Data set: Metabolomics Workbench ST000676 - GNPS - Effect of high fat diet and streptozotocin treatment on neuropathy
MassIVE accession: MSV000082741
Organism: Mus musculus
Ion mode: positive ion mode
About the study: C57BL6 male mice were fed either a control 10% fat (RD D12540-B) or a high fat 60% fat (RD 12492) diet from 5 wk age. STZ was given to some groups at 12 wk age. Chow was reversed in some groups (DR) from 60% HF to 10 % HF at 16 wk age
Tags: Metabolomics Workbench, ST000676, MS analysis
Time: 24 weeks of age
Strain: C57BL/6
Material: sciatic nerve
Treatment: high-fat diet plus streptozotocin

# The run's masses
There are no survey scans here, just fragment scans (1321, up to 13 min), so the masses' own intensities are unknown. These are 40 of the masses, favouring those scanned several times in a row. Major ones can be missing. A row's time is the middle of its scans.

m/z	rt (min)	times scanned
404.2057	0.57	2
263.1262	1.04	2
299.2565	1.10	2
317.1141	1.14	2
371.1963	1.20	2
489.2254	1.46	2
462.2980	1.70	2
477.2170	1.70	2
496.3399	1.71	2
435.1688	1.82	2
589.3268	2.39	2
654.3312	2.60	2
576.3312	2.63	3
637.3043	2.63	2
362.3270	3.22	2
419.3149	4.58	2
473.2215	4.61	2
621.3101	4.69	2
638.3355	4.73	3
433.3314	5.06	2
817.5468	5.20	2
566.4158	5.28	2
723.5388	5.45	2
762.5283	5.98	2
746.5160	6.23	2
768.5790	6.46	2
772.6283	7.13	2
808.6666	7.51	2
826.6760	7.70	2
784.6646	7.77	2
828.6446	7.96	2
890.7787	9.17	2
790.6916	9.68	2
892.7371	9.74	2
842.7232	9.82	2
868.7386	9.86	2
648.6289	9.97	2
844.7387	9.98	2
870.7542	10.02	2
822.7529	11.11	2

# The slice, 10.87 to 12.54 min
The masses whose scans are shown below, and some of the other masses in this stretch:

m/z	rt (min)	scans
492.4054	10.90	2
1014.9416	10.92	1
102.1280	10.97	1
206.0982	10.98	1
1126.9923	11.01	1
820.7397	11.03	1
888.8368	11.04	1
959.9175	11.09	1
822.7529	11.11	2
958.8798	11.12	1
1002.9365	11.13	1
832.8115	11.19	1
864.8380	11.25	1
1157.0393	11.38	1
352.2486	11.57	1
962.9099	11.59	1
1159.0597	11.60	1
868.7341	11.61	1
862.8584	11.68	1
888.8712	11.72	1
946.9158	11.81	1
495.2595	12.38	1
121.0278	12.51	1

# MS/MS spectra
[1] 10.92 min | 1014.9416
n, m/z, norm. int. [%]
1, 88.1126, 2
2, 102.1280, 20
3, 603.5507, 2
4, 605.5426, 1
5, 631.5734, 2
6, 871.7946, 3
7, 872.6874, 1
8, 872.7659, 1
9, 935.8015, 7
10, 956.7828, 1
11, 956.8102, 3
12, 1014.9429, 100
Best ion formula, uncertain: C65H124NO6+.
Fragment ions:
- 603.5507 = C36H75O6+
- 871.7946 = C56H105NO5+•
- 872.7659 = C55H102NO6+
- 1014.9429 = precursor

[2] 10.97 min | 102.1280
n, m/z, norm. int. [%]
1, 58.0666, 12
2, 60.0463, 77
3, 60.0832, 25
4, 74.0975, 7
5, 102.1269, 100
Best ion formula, uncertain: C6H16N+.

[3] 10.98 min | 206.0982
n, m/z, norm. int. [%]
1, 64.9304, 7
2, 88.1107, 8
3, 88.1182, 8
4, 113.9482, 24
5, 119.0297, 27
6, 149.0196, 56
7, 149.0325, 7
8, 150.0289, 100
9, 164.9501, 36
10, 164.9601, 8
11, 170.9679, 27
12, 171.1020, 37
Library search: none. No formula scored well.

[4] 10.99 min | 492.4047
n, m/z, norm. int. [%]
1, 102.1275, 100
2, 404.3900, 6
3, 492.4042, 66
Best ion formula, uncertain: C30H54NO4+.
Fragment ions:
- 102.1275 = C6H16N+
- 404.3900 = C27H50NO+
- 492.4042 = precursor

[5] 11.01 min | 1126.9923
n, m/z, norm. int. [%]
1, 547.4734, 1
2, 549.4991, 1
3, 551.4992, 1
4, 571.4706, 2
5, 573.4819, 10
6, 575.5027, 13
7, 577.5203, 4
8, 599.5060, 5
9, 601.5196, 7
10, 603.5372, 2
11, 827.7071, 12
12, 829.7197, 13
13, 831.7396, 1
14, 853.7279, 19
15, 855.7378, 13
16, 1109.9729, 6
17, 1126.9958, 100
Best ion formula, uncertain: C71H132NO8+.

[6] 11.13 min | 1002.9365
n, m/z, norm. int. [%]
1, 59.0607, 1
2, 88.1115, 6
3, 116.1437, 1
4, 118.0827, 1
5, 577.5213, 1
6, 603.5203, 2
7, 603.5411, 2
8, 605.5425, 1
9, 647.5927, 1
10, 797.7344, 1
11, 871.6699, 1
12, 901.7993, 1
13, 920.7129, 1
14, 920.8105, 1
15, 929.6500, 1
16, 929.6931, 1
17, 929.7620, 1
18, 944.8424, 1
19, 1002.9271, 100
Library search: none. No formula scored well. Small ions: 116.1437 C7H18N+, 88.1115 C5H14N+, 59.0607 C2H7N2+.

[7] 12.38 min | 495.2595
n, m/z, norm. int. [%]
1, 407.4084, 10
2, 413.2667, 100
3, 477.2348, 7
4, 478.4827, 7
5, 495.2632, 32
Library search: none. Tentative formulas, best first: C26H39O9+, score 0.13.

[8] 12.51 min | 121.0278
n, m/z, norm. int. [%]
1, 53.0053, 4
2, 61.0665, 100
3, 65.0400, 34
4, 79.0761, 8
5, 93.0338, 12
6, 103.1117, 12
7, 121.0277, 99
The ion is C7H5O2+.

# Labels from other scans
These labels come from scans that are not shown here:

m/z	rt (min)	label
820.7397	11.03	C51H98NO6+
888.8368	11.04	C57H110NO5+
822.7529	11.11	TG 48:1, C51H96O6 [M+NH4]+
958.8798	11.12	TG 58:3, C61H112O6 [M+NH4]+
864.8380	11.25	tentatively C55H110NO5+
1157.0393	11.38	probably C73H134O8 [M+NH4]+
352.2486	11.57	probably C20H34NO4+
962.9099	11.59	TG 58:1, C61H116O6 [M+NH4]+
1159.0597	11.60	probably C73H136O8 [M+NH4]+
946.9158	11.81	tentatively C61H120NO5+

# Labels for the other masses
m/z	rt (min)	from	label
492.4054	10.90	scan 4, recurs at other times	tentatively C30H54NO4+ (perhaps background, or a peak's tail)
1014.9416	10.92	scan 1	tentatively C65H124NO6+
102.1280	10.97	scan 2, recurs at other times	tentatively C6H16N+ (perhaps background, or a peak's tail)
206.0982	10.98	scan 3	unlabelled
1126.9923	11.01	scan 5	tentatively C71H132NO8+
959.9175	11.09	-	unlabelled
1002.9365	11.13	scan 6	unlabelled
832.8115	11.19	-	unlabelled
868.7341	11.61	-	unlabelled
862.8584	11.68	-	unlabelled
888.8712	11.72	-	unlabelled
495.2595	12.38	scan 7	unlabelled
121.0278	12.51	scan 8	probably C7H5O2+